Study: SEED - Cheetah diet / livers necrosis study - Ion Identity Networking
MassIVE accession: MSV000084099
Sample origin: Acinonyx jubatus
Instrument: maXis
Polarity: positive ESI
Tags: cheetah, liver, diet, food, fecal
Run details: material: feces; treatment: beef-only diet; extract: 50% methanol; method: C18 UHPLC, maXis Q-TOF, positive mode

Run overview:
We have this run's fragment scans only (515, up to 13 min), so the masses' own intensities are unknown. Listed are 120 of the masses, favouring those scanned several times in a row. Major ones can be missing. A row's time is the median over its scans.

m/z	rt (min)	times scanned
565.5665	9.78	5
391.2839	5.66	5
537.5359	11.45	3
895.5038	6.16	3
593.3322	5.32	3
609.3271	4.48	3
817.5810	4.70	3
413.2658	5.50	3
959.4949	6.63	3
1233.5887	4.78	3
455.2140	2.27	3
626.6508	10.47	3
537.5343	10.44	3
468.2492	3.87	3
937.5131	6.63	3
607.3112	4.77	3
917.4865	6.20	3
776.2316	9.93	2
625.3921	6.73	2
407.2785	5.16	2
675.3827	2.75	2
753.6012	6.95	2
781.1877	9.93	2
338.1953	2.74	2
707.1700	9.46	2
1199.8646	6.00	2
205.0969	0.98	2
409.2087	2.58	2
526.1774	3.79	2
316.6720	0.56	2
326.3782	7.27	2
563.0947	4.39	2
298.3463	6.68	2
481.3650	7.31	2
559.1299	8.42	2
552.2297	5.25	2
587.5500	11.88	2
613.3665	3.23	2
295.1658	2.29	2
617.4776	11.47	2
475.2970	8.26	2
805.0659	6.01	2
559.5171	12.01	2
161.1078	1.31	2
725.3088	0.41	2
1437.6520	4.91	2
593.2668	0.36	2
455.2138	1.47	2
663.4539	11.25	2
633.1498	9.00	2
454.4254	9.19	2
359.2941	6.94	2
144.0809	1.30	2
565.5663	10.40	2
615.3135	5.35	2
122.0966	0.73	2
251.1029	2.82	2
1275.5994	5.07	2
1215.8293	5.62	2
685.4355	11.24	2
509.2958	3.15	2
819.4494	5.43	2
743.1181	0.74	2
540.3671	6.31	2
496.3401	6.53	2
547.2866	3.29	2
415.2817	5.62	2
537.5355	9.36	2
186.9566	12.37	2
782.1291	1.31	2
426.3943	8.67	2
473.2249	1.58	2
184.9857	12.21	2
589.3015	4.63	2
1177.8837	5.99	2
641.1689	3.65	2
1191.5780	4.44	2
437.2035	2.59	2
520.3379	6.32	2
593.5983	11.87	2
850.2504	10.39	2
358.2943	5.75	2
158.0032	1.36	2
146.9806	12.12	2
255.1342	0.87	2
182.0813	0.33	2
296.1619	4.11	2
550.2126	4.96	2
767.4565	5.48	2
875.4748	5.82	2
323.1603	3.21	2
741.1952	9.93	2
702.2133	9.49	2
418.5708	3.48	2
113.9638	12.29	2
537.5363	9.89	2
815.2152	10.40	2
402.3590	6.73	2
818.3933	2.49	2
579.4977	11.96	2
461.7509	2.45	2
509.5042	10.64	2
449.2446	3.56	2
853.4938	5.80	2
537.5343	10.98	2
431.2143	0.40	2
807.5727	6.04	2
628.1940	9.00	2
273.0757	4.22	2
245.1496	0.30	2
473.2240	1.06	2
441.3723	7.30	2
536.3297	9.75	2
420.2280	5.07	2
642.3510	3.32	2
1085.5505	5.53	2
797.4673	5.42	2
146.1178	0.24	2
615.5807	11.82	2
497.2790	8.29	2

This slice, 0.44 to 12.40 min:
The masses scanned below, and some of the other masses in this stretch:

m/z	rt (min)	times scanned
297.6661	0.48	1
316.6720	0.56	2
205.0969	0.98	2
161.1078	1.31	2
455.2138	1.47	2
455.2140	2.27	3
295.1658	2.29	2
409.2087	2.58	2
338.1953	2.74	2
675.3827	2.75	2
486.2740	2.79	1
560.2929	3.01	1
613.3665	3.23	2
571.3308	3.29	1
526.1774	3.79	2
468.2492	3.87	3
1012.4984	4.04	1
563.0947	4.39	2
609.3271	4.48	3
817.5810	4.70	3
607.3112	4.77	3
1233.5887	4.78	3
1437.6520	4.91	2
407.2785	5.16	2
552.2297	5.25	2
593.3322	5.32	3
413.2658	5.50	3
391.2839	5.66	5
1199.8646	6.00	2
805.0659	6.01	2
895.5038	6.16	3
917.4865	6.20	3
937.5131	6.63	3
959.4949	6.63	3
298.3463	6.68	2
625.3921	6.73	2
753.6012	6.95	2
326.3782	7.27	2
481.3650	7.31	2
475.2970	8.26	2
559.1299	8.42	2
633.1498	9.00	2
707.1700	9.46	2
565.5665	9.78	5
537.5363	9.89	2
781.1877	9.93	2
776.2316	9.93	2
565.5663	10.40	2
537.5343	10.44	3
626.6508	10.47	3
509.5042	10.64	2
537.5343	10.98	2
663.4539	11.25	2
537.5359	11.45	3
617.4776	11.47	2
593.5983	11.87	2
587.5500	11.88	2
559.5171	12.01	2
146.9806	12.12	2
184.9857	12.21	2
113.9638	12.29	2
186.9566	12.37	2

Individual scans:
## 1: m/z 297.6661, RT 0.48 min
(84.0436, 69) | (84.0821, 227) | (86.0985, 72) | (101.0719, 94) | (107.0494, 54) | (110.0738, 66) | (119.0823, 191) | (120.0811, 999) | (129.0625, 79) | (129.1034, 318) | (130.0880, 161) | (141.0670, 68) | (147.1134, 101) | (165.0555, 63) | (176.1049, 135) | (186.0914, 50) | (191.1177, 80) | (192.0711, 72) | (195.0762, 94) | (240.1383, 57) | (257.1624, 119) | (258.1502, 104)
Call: By mass alone: 84.0436 C4H6NO+.

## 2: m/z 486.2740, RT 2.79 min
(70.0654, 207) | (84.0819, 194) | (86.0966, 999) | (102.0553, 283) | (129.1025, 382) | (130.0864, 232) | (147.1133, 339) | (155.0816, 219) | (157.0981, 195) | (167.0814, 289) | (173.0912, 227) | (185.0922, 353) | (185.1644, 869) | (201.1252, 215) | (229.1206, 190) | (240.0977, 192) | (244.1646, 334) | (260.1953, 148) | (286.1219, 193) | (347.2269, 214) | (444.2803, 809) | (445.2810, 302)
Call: Tentative composition C21H37N6O7+. What was isolated is the M+1 isotope of that ion.

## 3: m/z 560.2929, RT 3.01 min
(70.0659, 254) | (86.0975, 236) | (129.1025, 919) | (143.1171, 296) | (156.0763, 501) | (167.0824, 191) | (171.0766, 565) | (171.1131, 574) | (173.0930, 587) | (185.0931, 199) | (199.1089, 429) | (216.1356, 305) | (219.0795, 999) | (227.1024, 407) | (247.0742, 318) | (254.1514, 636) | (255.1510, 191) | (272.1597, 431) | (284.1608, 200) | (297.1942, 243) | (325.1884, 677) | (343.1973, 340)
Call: By mass alone: 171.0766 C7H11N2O3+, 156.0763 C6H10N3O2+, 129.1025 C6H13N2O+, 70.0659 C4H8N+. Commonly read as 70.0659 (proline immonium), though other structures fit.

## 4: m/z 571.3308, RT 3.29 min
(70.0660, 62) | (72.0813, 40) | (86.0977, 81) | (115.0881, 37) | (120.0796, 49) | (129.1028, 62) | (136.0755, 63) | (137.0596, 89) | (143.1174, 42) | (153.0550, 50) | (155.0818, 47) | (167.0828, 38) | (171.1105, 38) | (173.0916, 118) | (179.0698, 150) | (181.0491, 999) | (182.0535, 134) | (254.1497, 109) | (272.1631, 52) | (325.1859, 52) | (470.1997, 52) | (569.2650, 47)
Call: By mass alone: 173.0916 C7H13N2O3+, 129.1028 C6H13N2O+, 70.0660 C4H8N+.

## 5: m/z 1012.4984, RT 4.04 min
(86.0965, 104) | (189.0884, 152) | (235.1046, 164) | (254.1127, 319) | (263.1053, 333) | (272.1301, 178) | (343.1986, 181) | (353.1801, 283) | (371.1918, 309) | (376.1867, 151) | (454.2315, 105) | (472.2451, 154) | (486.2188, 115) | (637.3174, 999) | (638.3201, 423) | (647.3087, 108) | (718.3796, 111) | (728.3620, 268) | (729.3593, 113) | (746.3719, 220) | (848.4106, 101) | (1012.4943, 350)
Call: Likely formula C48H69N9O15 ([M+H]+, ion C48H70N9O15+).
Peak assignments: m/z 86.0965 C5H12N+; m/z 189.0884 C8H9N6+; m/z 254.1127 C11H16N3O4+; m/z 353.1801 C15H29O9+; m/z 1012.4943 C48H70N9O15+ precursor

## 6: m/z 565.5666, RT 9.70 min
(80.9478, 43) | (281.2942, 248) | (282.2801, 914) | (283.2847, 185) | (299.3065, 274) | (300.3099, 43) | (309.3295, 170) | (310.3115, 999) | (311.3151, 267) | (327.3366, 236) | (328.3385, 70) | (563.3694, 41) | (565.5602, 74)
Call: Likely N-[2-(hexadecanoylamino)ethyl]octadecanamide, CCCCCCCCCCCCCCCCCC(=O)NCCNC(=O)CCCCCCCCCCCCCCC or a close isomer (C36H72N2O2, [M+H]+). Likely class: Fatty Acyls.
Peak assignments: m/z 281.2942 C18H37N2+; m/z 282.2801 C18H36NO+; m/z 299.3065 C18H39N2O+; m/z 310.3115 C20H40NO+; m/z 327.3366 C20H43N2O+; m/z 565.5602 C36H73N2O2+ precursor

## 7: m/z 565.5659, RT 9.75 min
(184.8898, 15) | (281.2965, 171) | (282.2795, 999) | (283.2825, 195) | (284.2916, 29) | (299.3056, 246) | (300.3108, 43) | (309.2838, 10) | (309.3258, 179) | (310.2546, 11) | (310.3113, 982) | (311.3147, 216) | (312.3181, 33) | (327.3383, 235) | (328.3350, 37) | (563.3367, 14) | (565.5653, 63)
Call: Likely N-[2-(hexadecanoylamino)ethyl]octadecanamide, CCCCCCCCCCCCCCCCCC(=O)NCCNC(=O)CCCCCCCCCCCCCCC or a close isomer (C36H72N2O2, [M+H]+). Likely class: Fatty Acyls.
Peak assignments: m/z 281.2965 C18H37N2+; m/z 282.2795 C18H36NO+; m/z 299.3056 C18H39N2O+; m/z 309.3258 C20H41N2+; m/z 310.3113 C20H40NO+; m/z 327.3383 C20H43N2O+; m/z 565.5653 C36H73N2O2+ precursor

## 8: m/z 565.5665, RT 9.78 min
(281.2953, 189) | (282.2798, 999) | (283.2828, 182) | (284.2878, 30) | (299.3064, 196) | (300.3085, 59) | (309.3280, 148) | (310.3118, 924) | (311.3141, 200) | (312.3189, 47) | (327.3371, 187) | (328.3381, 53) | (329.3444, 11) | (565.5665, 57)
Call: Likely N-[2-(hexadecanoylamino)ethyl]octadecanamide, CCCCCCCCCCCCCCCCCC(=O)NCCNC(=O)CCCCCCCCCCCCCCC or a close isomer (C36H72N2O2, [M+H]+). Likely class: Fatty Acyls.
Peak assignments: m/z 281.2953 C18H37N2+; m/z 282.2798 C18H36NO+; m/z 299.3064 C18H39N2O+; m/z 309.3280 C20H41N2+; m/z 310.3118 C20H40NO+; m/z 327.3371 C20H43N2O+; m/z 565.5665 C36H73N2O2+ precursor

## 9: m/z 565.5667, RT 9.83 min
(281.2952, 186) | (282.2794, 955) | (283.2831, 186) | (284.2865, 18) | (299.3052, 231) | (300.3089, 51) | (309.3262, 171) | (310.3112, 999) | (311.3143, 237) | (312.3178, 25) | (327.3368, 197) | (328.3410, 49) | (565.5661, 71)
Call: Likely N-[2-(hexadecanoylamino)ethyl]octadecanamide, CCCCCCCCCCCCCCCCCC(=O)NCCNC(=O)CCCCCCCCCCCCCCC or a close isomer (C36H72N2O2, [M+H]+). Likely class: Fatty Acyls.
Peak assignments: m/z 281.2952 C18H37N2+; m/z 282.2794 C18H36NO+; m/z 299.3052 C18H39N2O+; m/z 309.3262 C20H41N2+; m/z 310.3112 C20H40NO+; m/z 327.3368 C20H43N2O+; m/z 565.5661 C36H73N2O2+ precursor

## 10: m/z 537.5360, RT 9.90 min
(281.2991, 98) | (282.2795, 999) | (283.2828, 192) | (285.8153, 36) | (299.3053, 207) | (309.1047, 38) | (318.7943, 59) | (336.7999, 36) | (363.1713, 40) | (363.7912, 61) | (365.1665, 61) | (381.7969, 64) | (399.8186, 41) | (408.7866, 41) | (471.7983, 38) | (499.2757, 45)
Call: Tentatively N-[2-(hexadecanoylamino)ethyl]hexadecanamide, CCCCCCCCCCCCCCCC(=O)NCCNC(=O)CCCCCCCCCCCCCCC or a related isomer (C34H68N2O2, [M+H]+). Likely class: Fatty Acyls.
Peak assignments: m/z 282.2795 C18H36NO+; m/z 299.3053 C18H39N2O+

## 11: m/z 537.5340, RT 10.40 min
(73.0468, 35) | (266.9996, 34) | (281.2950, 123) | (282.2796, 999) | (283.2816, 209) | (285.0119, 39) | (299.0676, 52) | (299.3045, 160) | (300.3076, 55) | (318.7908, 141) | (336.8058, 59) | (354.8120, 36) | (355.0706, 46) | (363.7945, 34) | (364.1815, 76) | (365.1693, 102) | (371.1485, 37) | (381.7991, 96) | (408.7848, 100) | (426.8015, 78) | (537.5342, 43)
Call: Tentatively N-[2-(hexadecanoylamino)ethyl]hexadecanamide, CCCCCCCCCCCCCCCC(=O)NCCNC(=O)CCCCCCCCCCCCCCC or a related isomer (C34H68N2O2, [M+H]+). Likely class: Fatty Acyls.
Peak assignments: m/z 281.2950 C18H37N2+; m/z 282.2796 C18H36NO+; m/z 299.3045 C18H39N2O+; m/z 537.5342 C34H69N2O2+ precursor

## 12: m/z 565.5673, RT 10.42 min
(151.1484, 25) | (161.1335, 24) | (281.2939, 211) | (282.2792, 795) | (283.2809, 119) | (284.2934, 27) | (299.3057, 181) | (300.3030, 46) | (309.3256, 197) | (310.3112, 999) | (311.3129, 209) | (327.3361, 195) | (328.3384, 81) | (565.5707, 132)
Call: Likely N-[2-(hexadecanoylamino)ethyl]octadecanamide, CCCCCCCCCCCCCCCCCC(=O)NCCNC(=O)CCCCCCCCCCCCCCC or a close isomer (C36H72N2O2, [M+H]+). Likely class: Fatty Acyls.
Peak assignments: m/z 281.2939 C18H37N2+; m/z 282.2792 C18H36NO+; m/z 299.3057 C18H39N2O+; m/z 309.3256 C20H41N2+; m/z 310.3112 C20H40NO+; m/z 327.3361 C20H43N2O+; m/z 565.5707 C36H73N2O2+ precursor

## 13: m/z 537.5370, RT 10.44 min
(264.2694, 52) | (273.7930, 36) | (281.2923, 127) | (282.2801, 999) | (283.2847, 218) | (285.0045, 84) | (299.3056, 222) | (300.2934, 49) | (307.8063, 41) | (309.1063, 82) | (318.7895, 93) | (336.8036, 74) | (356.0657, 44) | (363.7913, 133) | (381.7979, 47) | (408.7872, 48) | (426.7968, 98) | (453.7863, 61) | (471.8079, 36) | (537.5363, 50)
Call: Tentatively N-[2-(hexadecanoylamino)ethyl]hexadecanamide, CCCCCCCCCCCCCCCC(=O)NCCNC(=O)CCCCCCCCCCCCCCC or a related isomer (C34H68N2O2, [M+H]+). Likely class: Fatty Acyls.
Peak assignments: m/z 264.2694 C18H34N+; m/z 282.2801 C18H36NO+; m/z 299.3056 C18H39N2O+; m/z 537.5363 C34H69N2O2+ precursor

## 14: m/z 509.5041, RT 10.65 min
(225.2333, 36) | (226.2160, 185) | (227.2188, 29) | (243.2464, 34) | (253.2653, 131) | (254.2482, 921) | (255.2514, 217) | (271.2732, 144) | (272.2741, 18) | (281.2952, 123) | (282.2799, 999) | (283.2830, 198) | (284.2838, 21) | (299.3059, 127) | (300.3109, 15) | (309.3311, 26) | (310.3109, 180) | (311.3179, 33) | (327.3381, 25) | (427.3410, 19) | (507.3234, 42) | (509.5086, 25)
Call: Tentatively N-[2-(tetradecanoylamino)ethyl]hexadecanamide, CCCCCCCCCCCCCCCC(=O)NCCNC(=O)CCCCCCCCCCCCC or a related isomer (C32H64N2O2, [M+H]+). Likely class: Fatty Acyls.
Peak assignments: m/z 226.2160 C14H28NO+; m/z 254.2482 C16H32NO+; m/z 271.2732 C16H35N2O+; m/z 281.2952 C18H37N2+; m/z 282.2799 C18H36NO+; m/z 299.3059 C18H39N2O+; m/z 310.3109 C20H40NO+ loss of C12H25NO; m/z 509.5086 C32H65N2O2+ precursor

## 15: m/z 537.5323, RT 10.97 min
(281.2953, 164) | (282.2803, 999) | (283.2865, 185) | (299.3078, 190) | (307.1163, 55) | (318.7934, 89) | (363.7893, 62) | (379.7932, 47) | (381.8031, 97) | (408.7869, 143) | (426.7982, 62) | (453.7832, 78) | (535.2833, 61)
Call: Tentatively N-[2-(hexadecanoylamino)ethyl]hexadecanamide, CCCCCCCCCCCCCCCC(=O)NCCNC(=O)CCCCCCCCCCCCCCC or a related isomer (C34H68N2O2, [M+H]+). Likely class: Fatty Acyls.
Peak assignments: m/z 281.2953 C18H37N2+; m/z 282.2803 C18H36NO+

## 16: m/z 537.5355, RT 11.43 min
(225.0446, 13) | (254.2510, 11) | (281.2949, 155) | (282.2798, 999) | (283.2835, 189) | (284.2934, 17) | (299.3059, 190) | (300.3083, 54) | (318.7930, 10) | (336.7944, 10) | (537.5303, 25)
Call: Tentatively N-[2-(hexadecanoylamino)ethyl]hexadecanamide, CCCCCCCCCCCCCCCC(=O)NCCNC(=O)CCCCCCCCCCCCCCC or a related isomer (C34H68N2O2, [M+H]+). Likely class: Fatty Acyls.
Peak assignments: m/z 281.2949 C18H37N2+; m/z 282.2798 C18H36NO+; m/z 299.3059 C18H39N2O+; m/z 537.5303 C34H69N2O2+ precursor

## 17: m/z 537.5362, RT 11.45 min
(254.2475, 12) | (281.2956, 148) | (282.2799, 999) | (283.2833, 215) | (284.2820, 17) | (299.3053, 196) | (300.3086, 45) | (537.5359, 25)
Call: Tentatively N-[2-(hexadecanoylamino)ethyl]hexadecanamide, CCCCCCCCCCCCCCCC(=O)NCCNC(=O)CCCCCCCCCCCCCCC or a related isomer (C34H68N2O2, [M+H]+). Likely class: Fatty Acyls.
Peak assignments: m/z 281.2956 C18H37N2+; m/z 282.2799 C18H36NO+; m/z 299.3053 C18H39N2O+; m/z 537.5359 C34H69N2O2+ precursor

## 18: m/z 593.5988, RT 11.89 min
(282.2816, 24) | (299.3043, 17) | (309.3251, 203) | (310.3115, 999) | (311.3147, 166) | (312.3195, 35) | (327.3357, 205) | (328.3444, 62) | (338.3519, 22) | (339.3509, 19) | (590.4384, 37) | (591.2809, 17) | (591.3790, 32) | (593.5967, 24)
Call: Likely CCCCCCCCCCCCCCCCCC(=O)NCCNC(=O)CCCCCCCCCCCCCCCCC or a close isomer (C38H76N2O2, [M+H]+). Likely class: Fatty Acyls.
Peak assignments: m/z 309.3251 C20H41N2+; m/z 310.3115 C20H40NO+; m/z 327.3357 C20H43N2O+; m/z 593.5967 C38H77N2O2+ precursor

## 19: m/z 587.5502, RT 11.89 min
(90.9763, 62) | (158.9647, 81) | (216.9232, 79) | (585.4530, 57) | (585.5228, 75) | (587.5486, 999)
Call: Likely inorganic or metal-containing ion.

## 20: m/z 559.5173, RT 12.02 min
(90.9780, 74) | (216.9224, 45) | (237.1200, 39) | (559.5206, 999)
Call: Likely inorganic or metal-containing ion. This scan alone may not settle the call.

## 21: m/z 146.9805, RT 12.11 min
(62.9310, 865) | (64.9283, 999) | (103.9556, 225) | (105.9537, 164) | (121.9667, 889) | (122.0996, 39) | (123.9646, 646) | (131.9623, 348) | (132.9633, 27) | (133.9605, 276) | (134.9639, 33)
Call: Likely inorganic or metal-containing ion.

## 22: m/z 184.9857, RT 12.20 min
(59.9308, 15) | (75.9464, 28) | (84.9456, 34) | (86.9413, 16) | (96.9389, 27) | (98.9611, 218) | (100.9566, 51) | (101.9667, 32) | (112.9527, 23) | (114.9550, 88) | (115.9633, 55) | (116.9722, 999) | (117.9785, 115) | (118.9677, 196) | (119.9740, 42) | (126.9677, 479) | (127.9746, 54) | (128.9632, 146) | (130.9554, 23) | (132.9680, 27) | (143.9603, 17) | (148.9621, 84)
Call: Likely inorganic or metal-containing ion.

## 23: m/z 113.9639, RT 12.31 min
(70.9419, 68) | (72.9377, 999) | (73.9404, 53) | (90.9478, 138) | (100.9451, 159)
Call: Likely inorganic or metal-containing ion.

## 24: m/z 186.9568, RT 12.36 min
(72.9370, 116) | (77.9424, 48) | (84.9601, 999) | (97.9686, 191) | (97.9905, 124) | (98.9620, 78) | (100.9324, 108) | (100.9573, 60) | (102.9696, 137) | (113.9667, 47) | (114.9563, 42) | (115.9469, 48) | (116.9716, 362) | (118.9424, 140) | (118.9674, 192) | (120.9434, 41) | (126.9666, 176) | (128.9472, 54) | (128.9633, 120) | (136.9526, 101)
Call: Likely inorganic or metal-containing ion.

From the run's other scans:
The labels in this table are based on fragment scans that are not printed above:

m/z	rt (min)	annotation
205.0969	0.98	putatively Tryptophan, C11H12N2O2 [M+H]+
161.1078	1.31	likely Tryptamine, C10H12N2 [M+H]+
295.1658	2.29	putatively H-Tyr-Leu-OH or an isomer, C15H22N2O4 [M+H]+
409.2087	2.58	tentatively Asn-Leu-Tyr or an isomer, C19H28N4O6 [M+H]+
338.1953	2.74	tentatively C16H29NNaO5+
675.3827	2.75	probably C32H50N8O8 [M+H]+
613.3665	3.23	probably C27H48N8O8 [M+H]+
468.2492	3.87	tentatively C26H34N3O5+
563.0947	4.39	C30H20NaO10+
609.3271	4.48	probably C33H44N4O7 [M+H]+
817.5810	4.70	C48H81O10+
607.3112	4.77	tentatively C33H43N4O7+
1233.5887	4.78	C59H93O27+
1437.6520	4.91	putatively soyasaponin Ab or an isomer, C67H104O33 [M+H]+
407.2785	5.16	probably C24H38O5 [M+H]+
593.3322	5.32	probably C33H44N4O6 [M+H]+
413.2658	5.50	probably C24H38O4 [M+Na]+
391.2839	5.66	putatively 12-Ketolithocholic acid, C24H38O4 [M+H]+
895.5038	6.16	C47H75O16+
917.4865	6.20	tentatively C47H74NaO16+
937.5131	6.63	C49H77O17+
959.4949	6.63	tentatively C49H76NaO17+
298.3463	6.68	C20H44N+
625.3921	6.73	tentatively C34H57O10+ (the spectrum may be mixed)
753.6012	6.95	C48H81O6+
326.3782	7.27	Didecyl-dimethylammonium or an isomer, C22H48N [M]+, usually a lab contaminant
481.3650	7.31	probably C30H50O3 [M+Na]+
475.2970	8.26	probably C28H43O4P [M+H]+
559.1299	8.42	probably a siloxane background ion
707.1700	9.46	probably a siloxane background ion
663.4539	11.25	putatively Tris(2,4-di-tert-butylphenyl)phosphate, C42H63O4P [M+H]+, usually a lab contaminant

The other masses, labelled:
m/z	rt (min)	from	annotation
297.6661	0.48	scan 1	unassigned
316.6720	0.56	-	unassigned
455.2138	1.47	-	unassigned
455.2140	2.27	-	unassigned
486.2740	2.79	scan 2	perhaps an isotope peak of C21H37N6O7+
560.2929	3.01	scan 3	unassigned
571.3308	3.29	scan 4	unassigned
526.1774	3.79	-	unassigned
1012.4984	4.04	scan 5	probably C48H69N9O15 [M+H]+
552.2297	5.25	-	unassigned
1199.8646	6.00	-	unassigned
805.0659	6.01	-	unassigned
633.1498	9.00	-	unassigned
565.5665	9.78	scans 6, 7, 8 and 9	likely N-[2-(hexadecanoylamino)ethyl]octadecanamide or an isomer, C36H72N2O2 [M+H]+, usually a lab contaminant
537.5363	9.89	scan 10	tentatively N-[2-(hexadecanoylamino)ethyl]hexadecanamide or an isomer, C34H68N2O2 [M+H]+, usually a lab contaminant
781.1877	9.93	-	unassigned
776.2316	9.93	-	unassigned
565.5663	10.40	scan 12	likely N-[2-(hexadecanoylamino)ethyl]octadecanamide or an isomer, C36H72N2O2 [M+H]+, usually a lab contaminant
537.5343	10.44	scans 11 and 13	tentatively N-[2-(hexadecanoylamino)ethyl]hexadecanamide or an isomer, C34H68N2O2 [M+H]+, usually a lab contaminant
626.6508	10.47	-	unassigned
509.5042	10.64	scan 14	tentatively N-[2-(tetradecanoylamino)ethyl]hexadecanamide or an isomer, C32H64N2O2 [M+H]+, usually a lab contaminant
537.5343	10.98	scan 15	tentatively N-[2-(hexadecanoylamino)ethyl]hexadecanamide or an isomer, C34H68N2O2 [M+H]+, usually a lab contaminant
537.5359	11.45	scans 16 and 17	tentatively N-[2-(hexadecanoylamino)ethyl]hexadecanamide or an isomer, C34H68N2O2 [M+H]+, usually a lab contaminant
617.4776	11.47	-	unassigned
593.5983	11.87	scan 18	likely CCCCCCCCCCCCCCCCCC(=O)NCCNC(=O)CCCCCCCCCCCCCCCCC or an isomer, C38H76N2O2 [M+H]+, usually a lab contaminant
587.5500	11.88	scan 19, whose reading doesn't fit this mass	unassigned
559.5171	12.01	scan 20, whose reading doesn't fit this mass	unassigned
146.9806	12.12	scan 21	probably an inorganic or metal-containing ion
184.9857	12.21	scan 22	probably an inorganic or metal-containing ion
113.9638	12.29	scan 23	probably an inorganic or metal-containing ion
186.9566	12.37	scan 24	probably an inorganic or metal-containing ion